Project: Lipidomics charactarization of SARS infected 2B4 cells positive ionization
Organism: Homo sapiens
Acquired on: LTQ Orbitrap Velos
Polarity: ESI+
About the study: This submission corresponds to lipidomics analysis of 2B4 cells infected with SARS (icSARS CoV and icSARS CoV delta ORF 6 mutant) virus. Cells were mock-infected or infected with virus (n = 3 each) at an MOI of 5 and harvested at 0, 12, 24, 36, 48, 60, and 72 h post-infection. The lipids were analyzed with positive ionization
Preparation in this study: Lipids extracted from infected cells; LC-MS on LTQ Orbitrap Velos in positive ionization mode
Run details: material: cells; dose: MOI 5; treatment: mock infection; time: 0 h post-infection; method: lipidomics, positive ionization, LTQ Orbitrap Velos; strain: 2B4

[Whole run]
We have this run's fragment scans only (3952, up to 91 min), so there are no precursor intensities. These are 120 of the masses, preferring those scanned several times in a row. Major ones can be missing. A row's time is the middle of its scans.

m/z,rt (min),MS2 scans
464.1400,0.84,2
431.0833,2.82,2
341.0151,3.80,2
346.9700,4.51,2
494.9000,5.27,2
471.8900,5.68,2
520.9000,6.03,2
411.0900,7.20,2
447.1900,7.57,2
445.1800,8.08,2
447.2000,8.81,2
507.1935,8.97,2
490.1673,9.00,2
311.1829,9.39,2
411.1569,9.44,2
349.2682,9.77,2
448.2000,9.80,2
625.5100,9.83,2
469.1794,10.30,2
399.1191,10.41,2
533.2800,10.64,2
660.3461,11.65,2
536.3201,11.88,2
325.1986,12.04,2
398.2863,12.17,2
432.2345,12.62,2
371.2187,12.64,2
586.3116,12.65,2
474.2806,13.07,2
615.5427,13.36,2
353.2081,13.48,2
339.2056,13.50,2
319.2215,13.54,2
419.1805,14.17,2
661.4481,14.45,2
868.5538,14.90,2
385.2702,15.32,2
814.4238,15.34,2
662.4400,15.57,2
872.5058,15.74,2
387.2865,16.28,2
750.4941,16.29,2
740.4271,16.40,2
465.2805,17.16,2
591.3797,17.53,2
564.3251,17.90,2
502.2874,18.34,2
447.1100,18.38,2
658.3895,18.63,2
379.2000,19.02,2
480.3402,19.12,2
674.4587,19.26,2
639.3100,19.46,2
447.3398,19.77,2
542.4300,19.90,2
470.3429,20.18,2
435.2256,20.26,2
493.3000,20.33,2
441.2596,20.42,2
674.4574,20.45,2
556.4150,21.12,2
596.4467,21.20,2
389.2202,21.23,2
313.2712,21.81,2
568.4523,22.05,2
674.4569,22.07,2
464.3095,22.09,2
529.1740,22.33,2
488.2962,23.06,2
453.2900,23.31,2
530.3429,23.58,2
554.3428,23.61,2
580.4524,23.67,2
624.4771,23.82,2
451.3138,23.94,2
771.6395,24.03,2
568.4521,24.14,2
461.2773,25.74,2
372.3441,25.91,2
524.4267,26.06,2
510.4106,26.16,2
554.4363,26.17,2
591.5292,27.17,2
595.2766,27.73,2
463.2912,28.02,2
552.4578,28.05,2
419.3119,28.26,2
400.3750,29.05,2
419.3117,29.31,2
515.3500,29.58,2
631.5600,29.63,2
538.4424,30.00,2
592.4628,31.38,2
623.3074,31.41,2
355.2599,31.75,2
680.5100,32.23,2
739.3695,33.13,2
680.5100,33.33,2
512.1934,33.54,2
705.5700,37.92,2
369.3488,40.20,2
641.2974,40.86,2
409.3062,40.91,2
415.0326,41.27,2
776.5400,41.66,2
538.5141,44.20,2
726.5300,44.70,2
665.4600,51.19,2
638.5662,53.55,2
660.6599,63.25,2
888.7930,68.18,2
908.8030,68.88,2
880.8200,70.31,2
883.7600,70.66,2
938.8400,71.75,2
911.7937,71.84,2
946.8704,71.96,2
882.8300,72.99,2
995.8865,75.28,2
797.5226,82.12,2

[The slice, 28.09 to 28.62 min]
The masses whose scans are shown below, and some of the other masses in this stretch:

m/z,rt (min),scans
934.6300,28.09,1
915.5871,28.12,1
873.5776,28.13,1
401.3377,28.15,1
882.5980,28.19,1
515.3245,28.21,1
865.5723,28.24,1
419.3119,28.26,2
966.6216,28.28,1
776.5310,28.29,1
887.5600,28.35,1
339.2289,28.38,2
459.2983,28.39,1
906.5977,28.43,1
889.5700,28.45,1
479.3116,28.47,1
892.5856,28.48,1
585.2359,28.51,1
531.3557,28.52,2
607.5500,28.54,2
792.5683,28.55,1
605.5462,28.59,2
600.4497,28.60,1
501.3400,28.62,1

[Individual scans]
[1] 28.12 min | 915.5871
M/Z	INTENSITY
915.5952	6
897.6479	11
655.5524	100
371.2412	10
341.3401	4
A weak lead: PI 40:4, C49H87O13P, [M+H]+. A better scan would help confirm this. Confidence 0.69.
Assigned peaks: 915.5952 = C49H88O13P+ (precursor) | 371.2412 = C20H35O6+ | 341.3401 = C22H45O2+

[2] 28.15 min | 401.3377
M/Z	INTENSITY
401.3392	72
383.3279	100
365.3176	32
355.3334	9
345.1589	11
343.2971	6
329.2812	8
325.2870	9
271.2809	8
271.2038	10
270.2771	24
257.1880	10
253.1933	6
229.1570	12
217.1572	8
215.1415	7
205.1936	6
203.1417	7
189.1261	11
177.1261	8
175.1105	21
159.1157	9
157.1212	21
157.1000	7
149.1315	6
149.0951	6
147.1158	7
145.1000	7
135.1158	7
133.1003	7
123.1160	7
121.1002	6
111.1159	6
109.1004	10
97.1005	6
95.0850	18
The ion is C27H45O2+. Confidence 1.00.
Assigned peaks: 401.3392 = C27H45O2+ (precursor) | 383.3279 = C27H43O+ (loss of H2O) | 365.3176 = C27H41+ (loss of 2 H2O) | 355.3334 = C26H43+ (loss of CH2O2) | 343.2971 = C24H39O+ (loss of C3H6O) | 329.2812 = C23H37O+ (loss of C4H8O) | 325.2870 = C24H37+ (loss of C3H8O2) | 271.2038 = C19H27O+ | 257.1880 = C18H25O+ | 229.1570 = C16H21O+ | 217.1572 = C15H21O+ | 215.1415 = C15H19O+ | 205.1936 = C15H25+ | 203.1417 = C14H19O+ | 189.1261 = C13H17O+ | 177.1261 = C12H17O+ | 175.1105 = C12H15O+ | 159.1157 = C12H15+ | 157.1212 = C9H17O2+ | 157.1000 = C12H13+ | 149.1315 = C11H17+ | 149.0951 = C10H13O+ | 147.1158 = C11H15+ | 145.1000 = C11H13+ | 135.1158 = C10H15+ | 133.1003 = C10H13+ | 123.1160 = C9H15+ | 121.1002 = C9H13+ | 111.1159 = C8H15+ | 109.1004 = C8H13+ | 97.1005 = C7H13+ | 95.0850 = C7H11+

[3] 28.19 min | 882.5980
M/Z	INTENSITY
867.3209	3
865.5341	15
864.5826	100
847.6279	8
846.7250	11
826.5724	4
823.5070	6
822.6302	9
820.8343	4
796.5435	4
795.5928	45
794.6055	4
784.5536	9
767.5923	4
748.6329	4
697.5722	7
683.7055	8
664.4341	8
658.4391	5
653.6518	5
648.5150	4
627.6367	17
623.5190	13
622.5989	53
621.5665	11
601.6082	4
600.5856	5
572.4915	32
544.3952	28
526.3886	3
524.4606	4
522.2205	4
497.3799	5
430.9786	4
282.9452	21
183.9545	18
Best ion formula, uncertain: C45H89NO13P+. Another ion of the same compound would help confirm this. Confidence 0.79.
Assigned peaks: 826.5724 = C42H85NO12P+ (loss of C3H4O) | 796.5435 = C44H79NO9P+ | 664.4341 = C30H67NO12P+ | 627.6367 = C44H83O+ | 623.5190 = C38H71O6+ | 600.5856 = C37H78NO4+ | 544.3952 = C26H59NO8P+ | 497.3799 = C29H53O6+ | 282.9452 = C6H4O11P+

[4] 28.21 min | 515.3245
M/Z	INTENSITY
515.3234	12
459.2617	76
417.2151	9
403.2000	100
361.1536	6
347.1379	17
Ion C31H48O4P+, likely [M+H]+ of C31H47O4P; structure open. Confidence 0.85.
Assigned peaks: 515.3234 = C31H48O4P+ (precursor) | 459.2617 = C27H40O4P+ (loss of C4H8) | 417.2151 = C24H34O4P+ (loss of C7H14) | 403.2000 = C23H32O4P+ | 361.1536 = C20H26O4P+ | 347.1379 = C19H24O4P+

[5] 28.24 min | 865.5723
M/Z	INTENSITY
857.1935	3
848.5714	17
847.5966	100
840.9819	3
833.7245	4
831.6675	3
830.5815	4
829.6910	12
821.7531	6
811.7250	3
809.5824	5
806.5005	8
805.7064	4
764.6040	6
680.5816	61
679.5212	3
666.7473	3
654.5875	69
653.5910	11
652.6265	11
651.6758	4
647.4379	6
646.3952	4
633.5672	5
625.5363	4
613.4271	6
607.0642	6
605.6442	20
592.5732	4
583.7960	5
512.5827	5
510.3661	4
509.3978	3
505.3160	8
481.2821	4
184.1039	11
Best ion formula, uncertain: C45H86O13P+. Another ion of the same compound would help confirm this. Confidence 0.80.
Assigned peaks: 848.5714 = C45H85O12P+• | 809.5824 = C43H86O11P+ (loss of C2O2) | 654.5875 = C44H78O3+• | 653.5910 = C41H82O3P+ | 625.5363 = C38H73O6+ | 613.4271 = C34H61O9+

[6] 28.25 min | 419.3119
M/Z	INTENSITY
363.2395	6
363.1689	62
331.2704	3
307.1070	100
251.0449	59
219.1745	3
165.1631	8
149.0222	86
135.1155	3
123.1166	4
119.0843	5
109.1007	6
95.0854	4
Ion C26H43O4+, likely [M+H]+ of C26H42O4; structure open. Much of the strong signal is not assigned to this ion.

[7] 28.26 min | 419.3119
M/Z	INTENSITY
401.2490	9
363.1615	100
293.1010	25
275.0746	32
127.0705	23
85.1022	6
The ion is C26H43O4+. A better scan would help confirm this. Much of the strong signal is not assigned to this ion.

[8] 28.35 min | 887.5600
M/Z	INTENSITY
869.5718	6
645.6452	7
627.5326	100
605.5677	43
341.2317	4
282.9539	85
Ion C47H84O13P+, likely [M+H]+ of C47H83O13P; structure open.

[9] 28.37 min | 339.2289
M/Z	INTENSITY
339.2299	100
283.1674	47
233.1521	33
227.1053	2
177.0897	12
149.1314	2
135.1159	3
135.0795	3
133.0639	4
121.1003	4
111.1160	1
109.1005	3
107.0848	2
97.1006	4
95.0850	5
Ion C23H31O2+, likely [M+H]+ of C23H30O2; structure open. Confidence 0.95.
Assigned peaks: 339.2299 = C23H31O2+ (precursor) | 283.1674 = C19H23O2+ (loss of C4H8) | 233.1521 = C15H21O2+ | 177.0897 = C11H13O2+ | 135.1159 = C10H15+ | 135.0795 = C9H11O+ | 133.0639 = C9H9O+ | 121.1003 = C9H13+ | 109.1005 = C8H13+ | 97.1006 = C7H13+ | 95.0850 = C7H11+

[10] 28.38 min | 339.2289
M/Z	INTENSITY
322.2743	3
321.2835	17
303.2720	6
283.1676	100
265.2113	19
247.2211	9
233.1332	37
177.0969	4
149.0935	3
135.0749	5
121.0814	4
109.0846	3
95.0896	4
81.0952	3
Ion C23H31O2+, likely [M+H]+ of C23H30O2; structure open. A better scan would help confirm this. Confidence 0.88.
Assigned peaks: 283.1676 = C19H23O2+ (loss of C4H8)

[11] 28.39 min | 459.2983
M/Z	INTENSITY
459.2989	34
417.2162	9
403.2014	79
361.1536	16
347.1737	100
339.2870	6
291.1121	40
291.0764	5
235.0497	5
Ion C28H44O3P+, likely [M+H]+ of C28H43O3P; structure open. Confidence 0.80. Likely class: Benzene and substituted derivatives.
Assigned peaks: 459.2989 = C28H44O3P+ (precursor) | 347.1737 = C20H28O3P+ | 291.1121 = C16H20O3P+ | 235.0497 = C12H12O3P+
Chance of each structure for C28H43O3P [M+H]+: bis(2,4-ditert-butylphenyl) hydrogen phosphite, CC(C)(C)c1ccc(OP(O)Oc2ccc(C(C)(C)C)cc2C(C)(C)C)c(C(C)(C)C)c1, p=24% | CC(C)(C)CC(C)(C)c1ccc(OP(O)Oc2ccc(C(C)(C)CC(C)(C)C)cc2)cc1, p=5% | bis(3,4-ditert-butylphenyl) hydrogen phosphite, CC(C)(C)c1ccc(OP(O)Oc2ccc(C(C)(C)C)c(C(C)(C)C)c2)cc1C(C)(C)C, p=5% | bis(4-tert-butylphenyl) 2-ethylhexyl phosphite, CCCCC(CC)COP(Oc1ccc(C(C)(C)C)cc1)Oc1ccc(C(C)(C)C)cc1, p=4% | bis(2,6-ditert-butylphenyl) hydrogen phosphite, CC(C)(C)c1cccc(C(C)(C)C)c1OP(O)Oc1c(C(C)(C)C)cccc1C(C)(C)C, p=4% | not listed, p=58%

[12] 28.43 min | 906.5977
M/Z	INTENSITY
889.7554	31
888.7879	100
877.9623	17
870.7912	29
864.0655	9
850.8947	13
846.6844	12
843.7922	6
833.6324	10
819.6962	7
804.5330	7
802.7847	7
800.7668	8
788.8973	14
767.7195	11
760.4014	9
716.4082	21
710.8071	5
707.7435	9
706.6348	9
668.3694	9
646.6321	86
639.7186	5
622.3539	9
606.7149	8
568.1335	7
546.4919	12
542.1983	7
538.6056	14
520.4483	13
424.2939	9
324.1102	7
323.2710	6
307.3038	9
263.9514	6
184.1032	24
Best ion formula, uncertain: C47H89NO13P+. Another ion of the same compound would help confirm this. Much of the strong signal is not assigned to this ion.

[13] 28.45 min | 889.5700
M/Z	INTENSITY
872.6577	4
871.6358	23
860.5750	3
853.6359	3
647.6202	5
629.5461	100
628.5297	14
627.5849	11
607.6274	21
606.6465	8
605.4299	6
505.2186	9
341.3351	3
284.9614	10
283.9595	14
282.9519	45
A weak lead: PI 38:3, C47H85O13P, [M+H]+. Confidence 0.58.
Assigned peaks: 629.5461 = C41H73O4+ | 605.4299 = C36H62O5P+ | 505.2186 = C23H38O10P+ | 284.9614 = C6H6O11P+

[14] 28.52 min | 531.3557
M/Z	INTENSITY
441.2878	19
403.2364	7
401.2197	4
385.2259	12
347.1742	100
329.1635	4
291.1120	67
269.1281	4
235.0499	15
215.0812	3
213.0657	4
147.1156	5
Ion C32H52O4P+, likely [M+H]+ of C32H51O4P; structure open. Confidence 0.74. Likely class: Benzene and substituted derivatives.
Assigned peaks: 403.2364 = C24H36O3P+ | 347.1742 = C20H28O3P+ | 291.1120 = C16H20O3P+ | 235.0499 = C12H12O3P+ | 147.1156 = C11H15+
Chance of each structure for C32H51O4P [M+H]+: CC(C)(C)c1ccc(OP(OCCCCO)Oc2ccc(C(C)(C)C)cc2C(C)(C)C)c(C(C)(C)C)c1 (in silico), p=15% | not listed, p=85%

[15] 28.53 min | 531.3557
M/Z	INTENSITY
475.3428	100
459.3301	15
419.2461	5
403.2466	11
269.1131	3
Best ion formula, uncertain: C32H52O4P+. A better scan would help confirm this. Much of the strong signal is not assigned to this ion.

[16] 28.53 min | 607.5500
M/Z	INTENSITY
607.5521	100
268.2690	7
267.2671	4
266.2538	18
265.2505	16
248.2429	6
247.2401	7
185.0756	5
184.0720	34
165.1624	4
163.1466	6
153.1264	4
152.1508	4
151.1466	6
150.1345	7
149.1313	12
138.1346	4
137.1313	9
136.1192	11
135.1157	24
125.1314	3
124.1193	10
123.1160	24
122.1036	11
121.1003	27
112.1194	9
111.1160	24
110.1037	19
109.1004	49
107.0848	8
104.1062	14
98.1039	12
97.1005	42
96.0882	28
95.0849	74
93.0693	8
Small ions: 165.1624 C12H21+, 163.1466 C12H19+, 153.1264 C10H17O+, 151.1466 C11H19+, 149.1313 C11H17+, 137.1313 C10H17+, 135.1157 C10H15+, 123.1160 C9H15+, 121.1003 C9H13+, 111.1160 C8H15+, 109.1004 C8H13+, 107.0848 C8H11+, 104.1062 C5H14NO+, 97.1005 C7H13+, 95.0849 C7H11+, 93.0693 C7H9+. Often a marker: 104.1062 (choline); isomers are possible. Formula: undetermined. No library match.

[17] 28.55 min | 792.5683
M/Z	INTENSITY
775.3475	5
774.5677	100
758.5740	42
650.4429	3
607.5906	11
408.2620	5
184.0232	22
Best ion formula, uncertain: C42H83NO10P+.

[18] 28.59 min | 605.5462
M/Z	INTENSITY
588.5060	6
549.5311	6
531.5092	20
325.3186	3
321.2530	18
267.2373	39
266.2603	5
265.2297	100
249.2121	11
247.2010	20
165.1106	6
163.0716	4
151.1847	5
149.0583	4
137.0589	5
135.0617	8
The ion is C39H73O4+. A better scan would help confirm this.

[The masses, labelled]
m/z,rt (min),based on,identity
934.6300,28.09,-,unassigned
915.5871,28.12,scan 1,"tentatively PI 40:4, C49H87O13P [M+H]+"
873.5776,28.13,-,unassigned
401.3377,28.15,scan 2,C27H45O2+
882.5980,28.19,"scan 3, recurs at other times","tentatively C45H89NO13P+ (perhaps background, or a peak's tail)"
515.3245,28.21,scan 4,probably C31H47O4P [M+H]+
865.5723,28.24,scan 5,tentatively C45H86O13P+
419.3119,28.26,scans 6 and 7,probably C26H42O4 [M+H]+ (the spectrum may be mixed)
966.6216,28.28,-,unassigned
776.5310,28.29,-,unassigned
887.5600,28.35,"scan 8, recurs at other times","probably C47H83O13P [M+H]+ (perhaps background, or a peak's tail)"
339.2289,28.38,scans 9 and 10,probably C23H30O2 [M+H]+
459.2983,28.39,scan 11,probably C28H43O3P [M+H]+
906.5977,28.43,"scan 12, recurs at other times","tentatively C47H89NO13P+ (the spectrum may be mixed) (perhaps background, or a peak's tail)"
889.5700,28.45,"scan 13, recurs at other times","tentatively PI 38:3, C47H85O13P [M+H]+ (perhaps background, or a peak's tail)"
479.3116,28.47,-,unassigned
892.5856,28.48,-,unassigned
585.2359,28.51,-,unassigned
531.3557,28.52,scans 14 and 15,probably C32H51O4P [M+H]+
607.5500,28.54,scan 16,unassigned
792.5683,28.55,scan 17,tentatively C42H83NO10P+
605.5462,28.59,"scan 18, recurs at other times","probably C39H73O4+ (perhaps background, or a peak's tail)"
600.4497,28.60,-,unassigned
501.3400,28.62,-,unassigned